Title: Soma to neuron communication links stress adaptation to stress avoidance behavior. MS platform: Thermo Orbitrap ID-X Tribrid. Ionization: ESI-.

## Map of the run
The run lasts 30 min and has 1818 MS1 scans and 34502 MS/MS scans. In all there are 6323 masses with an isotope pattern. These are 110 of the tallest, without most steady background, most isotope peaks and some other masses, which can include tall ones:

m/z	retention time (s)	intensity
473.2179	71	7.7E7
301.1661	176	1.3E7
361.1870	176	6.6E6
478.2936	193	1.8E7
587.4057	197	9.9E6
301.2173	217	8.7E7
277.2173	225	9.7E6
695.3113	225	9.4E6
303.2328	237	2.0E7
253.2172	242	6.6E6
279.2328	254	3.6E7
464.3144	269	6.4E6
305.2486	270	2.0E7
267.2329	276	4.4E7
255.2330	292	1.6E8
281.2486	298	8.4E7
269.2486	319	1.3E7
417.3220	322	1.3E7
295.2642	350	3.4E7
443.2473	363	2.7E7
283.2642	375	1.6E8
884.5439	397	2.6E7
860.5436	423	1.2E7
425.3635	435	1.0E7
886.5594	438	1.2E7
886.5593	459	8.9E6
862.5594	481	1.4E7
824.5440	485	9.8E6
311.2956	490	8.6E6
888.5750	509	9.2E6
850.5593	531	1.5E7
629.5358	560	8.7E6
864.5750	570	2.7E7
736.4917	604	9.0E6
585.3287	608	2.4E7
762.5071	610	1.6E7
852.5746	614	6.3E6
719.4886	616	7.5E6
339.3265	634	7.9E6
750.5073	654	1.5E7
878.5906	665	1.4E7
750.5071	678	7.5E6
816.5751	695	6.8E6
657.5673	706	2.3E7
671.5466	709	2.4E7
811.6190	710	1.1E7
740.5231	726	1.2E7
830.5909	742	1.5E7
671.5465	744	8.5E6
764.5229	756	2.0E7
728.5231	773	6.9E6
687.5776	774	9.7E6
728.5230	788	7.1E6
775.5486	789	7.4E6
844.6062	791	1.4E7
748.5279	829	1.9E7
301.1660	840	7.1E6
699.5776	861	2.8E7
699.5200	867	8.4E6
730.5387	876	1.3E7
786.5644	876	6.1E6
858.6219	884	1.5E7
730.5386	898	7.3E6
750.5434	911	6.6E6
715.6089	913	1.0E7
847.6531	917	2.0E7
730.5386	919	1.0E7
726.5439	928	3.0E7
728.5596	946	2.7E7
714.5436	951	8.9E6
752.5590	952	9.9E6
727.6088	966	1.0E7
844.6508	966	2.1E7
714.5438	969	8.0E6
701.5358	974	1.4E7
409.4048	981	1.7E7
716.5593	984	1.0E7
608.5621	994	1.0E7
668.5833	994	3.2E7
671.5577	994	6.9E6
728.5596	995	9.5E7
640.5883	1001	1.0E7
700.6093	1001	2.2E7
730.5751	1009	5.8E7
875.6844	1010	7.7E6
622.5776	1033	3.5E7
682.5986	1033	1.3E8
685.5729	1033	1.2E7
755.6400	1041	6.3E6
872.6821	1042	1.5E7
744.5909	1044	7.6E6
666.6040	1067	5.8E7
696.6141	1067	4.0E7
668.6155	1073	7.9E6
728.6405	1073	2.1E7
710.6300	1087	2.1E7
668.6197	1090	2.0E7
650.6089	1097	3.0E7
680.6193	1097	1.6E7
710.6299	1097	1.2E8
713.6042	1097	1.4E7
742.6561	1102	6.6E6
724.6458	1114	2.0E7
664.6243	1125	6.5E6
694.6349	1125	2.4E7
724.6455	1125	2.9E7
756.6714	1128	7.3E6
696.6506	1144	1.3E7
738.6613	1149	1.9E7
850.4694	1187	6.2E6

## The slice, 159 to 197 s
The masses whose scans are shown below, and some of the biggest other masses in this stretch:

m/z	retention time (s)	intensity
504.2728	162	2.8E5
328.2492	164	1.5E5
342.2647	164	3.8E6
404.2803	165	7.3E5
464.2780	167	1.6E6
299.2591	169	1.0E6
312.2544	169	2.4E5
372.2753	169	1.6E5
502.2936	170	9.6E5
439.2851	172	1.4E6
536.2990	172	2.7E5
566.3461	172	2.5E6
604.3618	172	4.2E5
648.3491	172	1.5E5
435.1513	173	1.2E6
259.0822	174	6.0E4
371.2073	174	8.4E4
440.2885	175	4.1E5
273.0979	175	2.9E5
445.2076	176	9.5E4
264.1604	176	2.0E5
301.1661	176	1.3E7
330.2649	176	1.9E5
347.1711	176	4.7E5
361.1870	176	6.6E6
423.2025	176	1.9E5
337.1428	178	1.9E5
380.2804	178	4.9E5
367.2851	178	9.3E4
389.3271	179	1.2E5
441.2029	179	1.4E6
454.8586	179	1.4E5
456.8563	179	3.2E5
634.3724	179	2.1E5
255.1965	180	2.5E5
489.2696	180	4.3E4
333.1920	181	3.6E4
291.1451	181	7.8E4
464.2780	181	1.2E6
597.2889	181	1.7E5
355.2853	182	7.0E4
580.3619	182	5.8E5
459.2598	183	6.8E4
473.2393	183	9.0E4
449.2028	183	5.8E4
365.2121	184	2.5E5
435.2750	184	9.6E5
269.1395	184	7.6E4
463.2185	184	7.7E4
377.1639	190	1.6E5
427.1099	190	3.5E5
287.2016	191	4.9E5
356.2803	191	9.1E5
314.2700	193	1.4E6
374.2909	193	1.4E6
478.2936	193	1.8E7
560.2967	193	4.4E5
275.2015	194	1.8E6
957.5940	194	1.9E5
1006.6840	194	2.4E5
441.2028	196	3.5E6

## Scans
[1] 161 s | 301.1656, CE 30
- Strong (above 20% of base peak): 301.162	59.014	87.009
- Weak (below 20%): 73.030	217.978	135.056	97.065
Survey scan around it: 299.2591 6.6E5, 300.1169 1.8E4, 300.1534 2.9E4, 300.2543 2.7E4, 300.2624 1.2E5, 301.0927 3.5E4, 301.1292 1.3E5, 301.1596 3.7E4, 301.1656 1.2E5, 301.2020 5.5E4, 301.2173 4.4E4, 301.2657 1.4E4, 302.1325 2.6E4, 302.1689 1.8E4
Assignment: Formula candidates: C15H25O6- 0.60. If C15H25O6-: peaks explained: 97.065 C6H9O-, 87.009 C3H3O3-, 73.030 C3H5O2-, 59.014 C2H3O2-. The spectrum may be mixed.

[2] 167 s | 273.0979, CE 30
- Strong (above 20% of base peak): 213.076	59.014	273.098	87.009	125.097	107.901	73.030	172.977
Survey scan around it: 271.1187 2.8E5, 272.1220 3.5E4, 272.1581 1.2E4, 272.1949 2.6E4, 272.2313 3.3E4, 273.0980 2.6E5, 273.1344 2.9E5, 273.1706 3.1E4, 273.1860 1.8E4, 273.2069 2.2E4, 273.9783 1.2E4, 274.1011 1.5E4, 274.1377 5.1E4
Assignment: Ion formula C12H17O7-; adduct and structure open.
Peak assignments: m/z 273.098 C12H17O7- (precursor); m/z 213.076 C10H13O5-; m/z 125.097 C8H13O-; m/z 87.009 C3H3O3-; m/z 73.030 C3H5O2-; m/z 59.014 C2H3O2-

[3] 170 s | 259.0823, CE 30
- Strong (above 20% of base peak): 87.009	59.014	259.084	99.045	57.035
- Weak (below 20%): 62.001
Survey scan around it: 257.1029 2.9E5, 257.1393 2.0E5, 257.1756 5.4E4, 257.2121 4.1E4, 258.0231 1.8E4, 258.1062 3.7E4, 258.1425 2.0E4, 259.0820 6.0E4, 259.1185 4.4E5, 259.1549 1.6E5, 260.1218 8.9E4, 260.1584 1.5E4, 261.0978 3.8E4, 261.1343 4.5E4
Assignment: Ion formula C11H15O7-; adduct and structure open.
Peak assignments: m/z 259.084 C11H15O7- (precursor); m/z 99.045 C5H7O2-; m/z 87.009 C3H3O3-; m/z 59.014 C2H3O2-; m/z 57.035 C3H5O-

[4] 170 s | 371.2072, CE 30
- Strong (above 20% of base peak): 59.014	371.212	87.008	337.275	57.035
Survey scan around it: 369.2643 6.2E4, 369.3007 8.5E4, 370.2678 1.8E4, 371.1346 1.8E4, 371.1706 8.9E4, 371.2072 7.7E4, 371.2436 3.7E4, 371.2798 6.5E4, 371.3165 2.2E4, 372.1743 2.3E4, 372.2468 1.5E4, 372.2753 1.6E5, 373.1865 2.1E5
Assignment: Ion formula C19H31O7-; adduct and structure open.
Peak assignments: m/z 87.008 C3H3O3-; m/z 59.014 C2H3O2-; m/z 57.035 C3H5O-

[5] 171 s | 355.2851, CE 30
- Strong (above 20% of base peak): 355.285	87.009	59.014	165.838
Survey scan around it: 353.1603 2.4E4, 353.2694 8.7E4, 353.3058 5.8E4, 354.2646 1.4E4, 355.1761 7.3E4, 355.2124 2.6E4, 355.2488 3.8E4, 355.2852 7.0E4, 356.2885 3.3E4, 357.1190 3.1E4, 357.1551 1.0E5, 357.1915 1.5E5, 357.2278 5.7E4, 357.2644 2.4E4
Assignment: Ion formula C21H39O4-; adduct and structure open.
Peak assignments: m/z 355.285 C21H39O4- (precursor); m/z 87.009 C3H3O3-; m/z 59.014 C2H3O2-

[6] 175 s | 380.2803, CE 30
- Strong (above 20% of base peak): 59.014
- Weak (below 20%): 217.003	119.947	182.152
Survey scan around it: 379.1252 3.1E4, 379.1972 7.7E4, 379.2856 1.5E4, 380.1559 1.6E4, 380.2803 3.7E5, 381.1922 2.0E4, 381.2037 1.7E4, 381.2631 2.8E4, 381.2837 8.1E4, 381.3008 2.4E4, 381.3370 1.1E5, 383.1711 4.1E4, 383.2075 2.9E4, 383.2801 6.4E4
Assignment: Ion formula C22H38NO4-; adduct and structure open.
Peak assignments: m/z 59.014 C2H3O2-

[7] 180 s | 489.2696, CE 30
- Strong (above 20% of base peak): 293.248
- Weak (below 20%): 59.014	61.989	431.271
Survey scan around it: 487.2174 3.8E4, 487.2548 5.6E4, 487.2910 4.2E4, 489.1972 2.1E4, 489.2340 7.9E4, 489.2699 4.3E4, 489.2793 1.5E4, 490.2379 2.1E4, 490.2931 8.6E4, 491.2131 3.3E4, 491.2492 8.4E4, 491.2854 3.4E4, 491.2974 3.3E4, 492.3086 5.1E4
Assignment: Tentative composition C24H41O10-. This ion alone may not settle the call. The spectrum may be mixed.
Peak assignments: m/z 293.248 C19H33O2-; m/z 59.014 C2H3O2-

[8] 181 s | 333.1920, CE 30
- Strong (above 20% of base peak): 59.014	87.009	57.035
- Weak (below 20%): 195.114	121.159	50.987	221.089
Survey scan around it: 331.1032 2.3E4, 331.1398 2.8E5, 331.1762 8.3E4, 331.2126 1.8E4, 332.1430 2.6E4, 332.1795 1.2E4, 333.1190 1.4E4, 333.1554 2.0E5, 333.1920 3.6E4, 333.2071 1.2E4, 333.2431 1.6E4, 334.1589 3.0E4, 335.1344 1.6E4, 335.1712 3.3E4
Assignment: Tentative composition C16H29O7-. This scan alone may not settle the call. The spectrum may be mixed.
Peak assignments: m/z 87.009 C3H3O3-; m/z 59.014 C2H3O2-; m/z 57.035 C3H5O-

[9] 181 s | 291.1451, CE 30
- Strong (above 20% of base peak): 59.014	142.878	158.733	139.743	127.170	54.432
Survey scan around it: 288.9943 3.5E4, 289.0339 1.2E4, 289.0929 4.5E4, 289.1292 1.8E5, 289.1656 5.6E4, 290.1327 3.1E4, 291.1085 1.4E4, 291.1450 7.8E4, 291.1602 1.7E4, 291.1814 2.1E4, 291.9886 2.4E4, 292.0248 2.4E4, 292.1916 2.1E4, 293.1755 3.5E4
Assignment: Tentative composition C13H23O7-. This ion alone may not settle the call. Much of the strong signal is not assigned to this ion.

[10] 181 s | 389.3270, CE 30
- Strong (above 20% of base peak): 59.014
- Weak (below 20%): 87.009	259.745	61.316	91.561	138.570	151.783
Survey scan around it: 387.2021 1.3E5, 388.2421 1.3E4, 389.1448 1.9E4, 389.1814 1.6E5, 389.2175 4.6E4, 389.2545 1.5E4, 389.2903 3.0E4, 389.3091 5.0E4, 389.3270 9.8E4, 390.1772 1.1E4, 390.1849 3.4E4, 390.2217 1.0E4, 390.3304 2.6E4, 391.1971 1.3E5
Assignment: Tentative composition C22H45O5-. This scan alone may not settle the call. The spectrum may be mixed.
Peak assignments: m/z 87.009 C3H3O3-; m/z 59.014 C2H3O2-

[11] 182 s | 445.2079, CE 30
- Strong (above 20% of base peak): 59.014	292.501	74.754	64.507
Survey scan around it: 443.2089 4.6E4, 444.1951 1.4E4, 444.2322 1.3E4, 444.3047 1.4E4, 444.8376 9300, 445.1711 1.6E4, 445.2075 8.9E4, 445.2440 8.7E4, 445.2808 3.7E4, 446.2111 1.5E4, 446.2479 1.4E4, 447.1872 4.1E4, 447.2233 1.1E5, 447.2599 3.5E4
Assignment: Tentative composition C21H33O10-. This scan alone may not settle the call. The spectrum may be mixed.
Peak assignments: m/z 59.014 C2H3O2-

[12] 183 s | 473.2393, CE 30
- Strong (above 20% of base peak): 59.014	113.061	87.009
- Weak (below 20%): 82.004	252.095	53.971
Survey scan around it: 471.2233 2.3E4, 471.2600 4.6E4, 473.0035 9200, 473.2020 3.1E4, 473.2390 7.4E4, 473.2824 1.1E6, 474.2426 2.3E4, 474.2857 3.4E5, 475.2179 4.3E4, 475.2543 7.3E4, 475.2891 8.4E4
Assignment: Tentative composition C23H37O10-. This scan alone may not settle the call. The spectrum may be mixed.
Peak assignments: m/z 252.095 C20H12-•; m/z 113.061 C6H9O2-; m/z 87.009 C3H3O3-; m/z 59.014 C2H3O2-

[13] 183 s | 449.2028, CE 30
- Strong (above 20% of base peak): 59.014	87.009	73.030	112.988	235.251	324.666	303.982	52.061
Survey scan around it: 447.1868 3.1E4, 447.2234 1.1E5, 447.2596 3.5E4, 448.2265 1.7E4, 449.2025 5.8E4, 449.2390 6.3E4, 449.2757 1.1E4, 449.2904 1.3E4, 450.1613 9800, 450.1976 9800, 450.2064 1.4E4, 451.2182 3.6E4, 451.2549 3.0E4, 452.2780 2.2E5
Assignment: Tentative composition C20H33O11-. This ion alone may not settle the call. The spectrum may be mixed.
Peak assignments: m/z 112.988 C4HO4-; m/z 87.009 C3H3O3-; m/z 73.030 C3H5O2-; m/z 59.014 C2H3O2-

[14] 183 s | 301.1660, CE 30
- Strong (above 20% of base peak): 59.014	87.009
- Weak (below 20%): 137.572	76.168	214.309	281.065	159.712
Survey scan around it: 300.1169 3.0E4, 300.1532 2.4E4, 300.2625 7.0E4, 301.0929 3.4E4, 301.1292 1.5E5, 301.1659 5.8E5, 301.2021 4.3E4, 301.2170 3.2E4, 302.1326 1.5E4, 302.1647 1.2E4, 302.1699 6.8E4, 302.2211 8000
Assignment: Ion formula C15H25O6-; adduct and structure open. This scan alone may not settle the call.
Peak assignments: m/z 87.009 C3H3O3-; m/z 59.014 C2H3O2-

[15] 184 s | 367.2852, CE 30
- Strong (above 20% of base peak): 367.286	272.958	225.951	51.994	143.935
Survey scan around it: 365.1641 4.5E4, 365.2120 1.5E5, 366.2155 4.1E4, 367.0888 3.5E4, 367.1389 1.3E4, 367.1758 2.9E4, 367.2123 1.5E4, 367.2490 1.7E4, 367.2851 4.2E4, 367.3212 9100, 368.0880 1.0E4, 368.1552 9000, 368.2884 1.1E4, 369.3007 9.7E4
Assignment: Tentative composition C22H39O4-. This scan alone may not settle the call. The spectrum may be mixed.

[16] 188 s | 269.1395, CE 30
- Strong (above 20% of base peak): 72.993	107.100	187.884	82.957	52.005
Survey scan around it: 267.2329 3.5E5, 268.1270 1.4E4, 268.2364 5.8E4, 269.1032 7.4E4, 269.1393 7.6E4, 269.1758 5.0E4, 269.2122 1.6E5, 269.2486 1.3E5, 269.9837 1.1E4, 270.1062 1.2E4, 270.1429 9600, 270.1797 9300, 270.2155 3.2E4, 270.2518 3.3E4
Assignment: Ion formula C14H21O5-; adduct and structure open. This scan alone may not settle the call. The spectrum may be mixed.

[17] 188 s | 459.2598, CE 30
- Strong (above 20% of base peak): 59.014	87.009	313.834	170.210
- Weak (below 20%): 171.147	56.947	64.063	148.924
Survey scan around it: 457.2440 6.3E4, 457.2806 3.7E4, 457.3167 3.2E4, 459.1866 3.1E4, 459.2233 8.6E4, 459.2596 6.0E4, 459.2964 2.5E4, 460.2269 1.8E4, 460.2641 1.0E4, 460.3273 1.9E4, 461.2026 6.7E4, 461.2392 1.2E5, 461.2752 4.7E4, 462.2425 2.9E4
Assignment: Tentative composition C23H39O9-. This ion alone may not settle the call. The spectrum may be mixed.
Peak assignments: m/z 87.009 C3H3O3-; m/z 59.014 C2H3O2-

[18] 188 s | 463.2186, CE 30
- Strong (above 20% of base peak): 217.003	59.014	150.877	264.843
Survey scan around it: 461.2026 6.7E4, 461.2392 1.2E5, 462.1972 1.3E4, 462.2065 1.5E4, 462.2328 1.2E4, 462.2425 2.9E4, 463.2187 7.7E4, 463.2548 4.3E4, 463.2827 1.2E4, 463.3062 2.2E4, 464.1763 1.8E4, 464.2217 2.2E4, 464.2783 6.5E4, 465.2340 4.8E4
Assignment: Tentative composition C21H35O11-. This ion alone may not settle the call. Much of the strong signal is not assigned to this ion.

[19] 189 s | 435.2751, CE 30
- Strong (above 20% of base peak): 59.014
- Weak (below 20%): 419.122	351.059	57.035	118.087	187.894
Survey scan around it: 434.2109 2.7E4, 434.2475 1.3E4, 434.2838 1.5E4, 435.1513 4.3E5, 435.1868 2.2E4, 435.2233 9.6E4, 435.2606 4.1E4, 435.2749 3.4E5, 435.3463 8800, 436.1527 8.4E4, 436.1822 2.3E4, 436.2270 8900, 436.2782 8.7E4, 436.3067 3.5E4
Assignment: Ion formula C25H39O6-; adduct and structure open. This scan alone may not settle the call. The spectrum may be mixed.
Peak assignments: m/z 59.014 C2H3O2-; m/z 57.035 C3H5O-

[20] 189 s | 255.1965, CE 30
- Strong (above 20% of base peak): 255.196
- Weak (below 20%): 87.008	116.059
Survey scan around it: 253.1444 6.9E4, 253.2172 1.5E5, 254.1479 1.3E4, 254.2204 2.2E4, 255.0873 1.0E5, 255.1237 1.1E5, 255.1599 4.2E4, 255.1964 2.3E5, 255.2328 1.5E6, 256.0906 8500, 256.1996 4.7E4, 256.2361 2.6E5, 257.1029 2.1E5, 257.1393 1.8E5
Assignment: Ion formula C15H27O3-; adduct and structure open. This scan alone may not settle the call. The spectrum may be mixed.
Peak assignments: m/z 255.196 C15H27O3- (precursor); m/z 87.008 C3H3O3-

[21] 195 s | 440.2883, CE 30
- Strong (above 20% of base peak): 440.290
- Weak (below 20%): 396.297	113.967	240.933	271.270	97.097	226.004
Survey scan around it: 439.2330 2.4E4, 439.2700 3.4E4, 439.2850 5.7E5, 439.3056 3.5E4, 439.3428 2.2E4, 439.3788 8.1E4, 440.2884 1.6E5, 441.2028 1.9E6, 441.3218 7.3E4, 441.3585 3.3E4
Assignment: Ion formula C28H39O4-; adduct and structure open. The selected precursor is its M+1 isotope peak.

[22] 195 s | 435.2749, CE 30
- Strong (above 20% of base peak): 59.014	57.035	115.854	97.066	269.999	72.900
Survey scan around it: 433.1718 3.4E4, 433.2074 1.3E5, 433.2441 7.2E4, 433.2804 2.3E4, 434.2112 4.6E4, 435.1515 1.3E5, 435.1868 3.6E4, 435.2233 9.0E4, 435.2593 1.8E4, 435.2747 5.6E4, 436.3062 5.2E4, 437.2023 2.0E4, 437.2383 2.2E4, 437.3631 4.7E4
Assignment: Tentative composition C25H39O6-. The spectrum may be mixed.
Peak assignments: m/z 97.066 C6H9O-; m/z 59.014 C2H3O2-; m/z 57.035 C3H5O-

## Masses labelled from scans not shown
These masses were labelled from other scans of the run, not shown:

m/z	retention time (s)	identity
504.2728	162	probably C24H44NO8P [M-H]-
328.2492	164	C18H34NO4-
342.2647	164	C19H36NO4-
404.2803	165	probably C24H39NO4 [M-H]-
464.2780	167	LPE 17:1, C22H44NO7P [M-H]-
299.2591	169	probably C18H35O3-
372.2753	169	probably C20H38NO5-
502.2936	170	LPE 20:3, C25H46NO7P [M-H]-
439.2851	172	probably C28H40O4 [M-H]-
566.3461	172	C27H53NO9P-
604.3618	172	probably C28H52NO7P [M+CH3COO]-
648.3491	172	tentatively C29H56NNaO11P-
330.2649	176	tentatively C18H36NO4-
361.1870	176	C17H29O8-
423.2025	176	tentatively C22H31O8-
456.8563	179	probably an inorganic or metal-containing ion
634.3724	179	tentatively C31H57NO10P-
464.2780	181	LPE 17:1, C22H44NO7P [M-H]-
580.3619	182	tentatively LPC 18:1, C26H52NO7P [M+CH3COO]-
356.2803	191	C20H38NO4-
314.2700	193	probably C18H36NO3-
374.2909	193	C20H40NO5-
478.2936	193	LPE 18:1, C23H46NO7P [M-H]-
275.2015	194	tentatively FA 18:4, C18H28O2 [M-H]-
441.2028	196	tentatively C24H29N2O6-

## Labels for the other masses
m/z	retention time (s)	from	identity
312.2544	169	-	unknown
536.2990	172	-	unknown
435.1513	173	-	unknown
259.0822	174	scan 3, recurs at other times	C11H15O7- (perhaps background, or a peak's tail)
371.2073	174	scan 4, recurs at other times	C19H31O7- (perhaps background, or a peak's tail)
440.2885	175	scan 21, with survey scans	probably an isotope peak of 439.2851
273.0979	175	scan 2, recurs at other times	C12H17O7- (perhaps background, or a peak's tail)
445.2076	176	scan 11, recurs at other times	tentatively C21H33O10- (the spectrum may be mixed) (perhaps background, or a peak's tail)
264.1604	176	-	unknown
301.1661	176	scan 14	probably C15H25O6-, which with 347.1711 and 337.1428 fits [M-H]- of C15H26O6
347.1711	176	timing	probably [M+HCOO]- of the molecule that gives 301.1661 (C15H26O6)
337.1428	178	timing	probably [M+Cl]- of the molecule that gives 301.1661 (C15H26O6)
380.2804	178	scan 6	C22H38NO4-
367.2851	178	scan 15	tentatively C22H39O4- (the spectrum may be mixed)
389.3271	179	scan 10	tentatively C22H45O5- (the spectrum may be mixed)
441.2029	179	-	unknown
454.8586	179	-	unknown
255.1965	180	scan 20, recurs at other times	probably C15H27O3- (the spectrum may be mixed) (perhaps background, or a peak's tail)
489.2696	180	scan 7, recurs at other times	tentatively C24H41O10- (the spectrum may be mixed) (perhaps background, or a peak's tail)
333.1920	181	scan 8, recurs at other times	tentatively C16H29O7- (the spectrum may be mixed) (perhaps background, or a peak's tail)
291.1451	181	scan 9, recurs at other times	tentatively C13H23O7- (the spectrum may be mixed) (perhaps background, or a peak's tail)
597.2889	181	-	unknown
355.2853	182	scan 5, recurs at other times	C21H39O4- (perhaps background, or a peak's tail)
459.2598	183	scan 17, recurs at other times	tentatively C23H39O9- (the spectrum may be mixed) (perhaps background, or a peak's tail)
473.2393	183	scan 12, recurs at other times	tentatively C23H37O10- (the spectrum may be mixed) (perhaps background, or a peak's tail)
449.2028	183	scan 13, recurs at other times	tentatively C20H33O11- (the spectrum may be mixed) (perhaps background, or a peak's tail)
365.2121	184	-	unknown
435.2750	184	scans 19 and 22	probably C25H39O6- (the spectrum may be mixed)
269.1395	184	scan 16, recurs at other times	probably C14H21O5- (the spectrum may be mixed) (perhaps background, or a peak's tail)
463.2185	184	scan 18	tentatively C21H35O11- (the spectrum may be mixed)
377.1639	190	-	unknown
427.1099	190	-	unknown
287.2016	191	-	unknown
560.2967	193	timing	probably [M-H+CH3COONa]- of the molecule that gives 478.2936 (LPE 18:1)
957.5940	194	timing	probably [2M-H]- of the molecule that gives 478.2936 (LPE 18:1)
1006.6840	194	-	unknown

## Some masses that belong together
- At 176 s, 3 masses probably come from one molecule, C15H26O6: 301.1661 [M-H]-, 347.1711 [M+HCOO]- and 337.1428 [M+Cl]-.
- At 193 s, 3 masses probably come from one molecule, LPE 18:1 (C23H46NO7P): 478.2936 [M-H]-, 560.2967 [M-H+CH3COONa]- and 957.5940 [2M-H]-.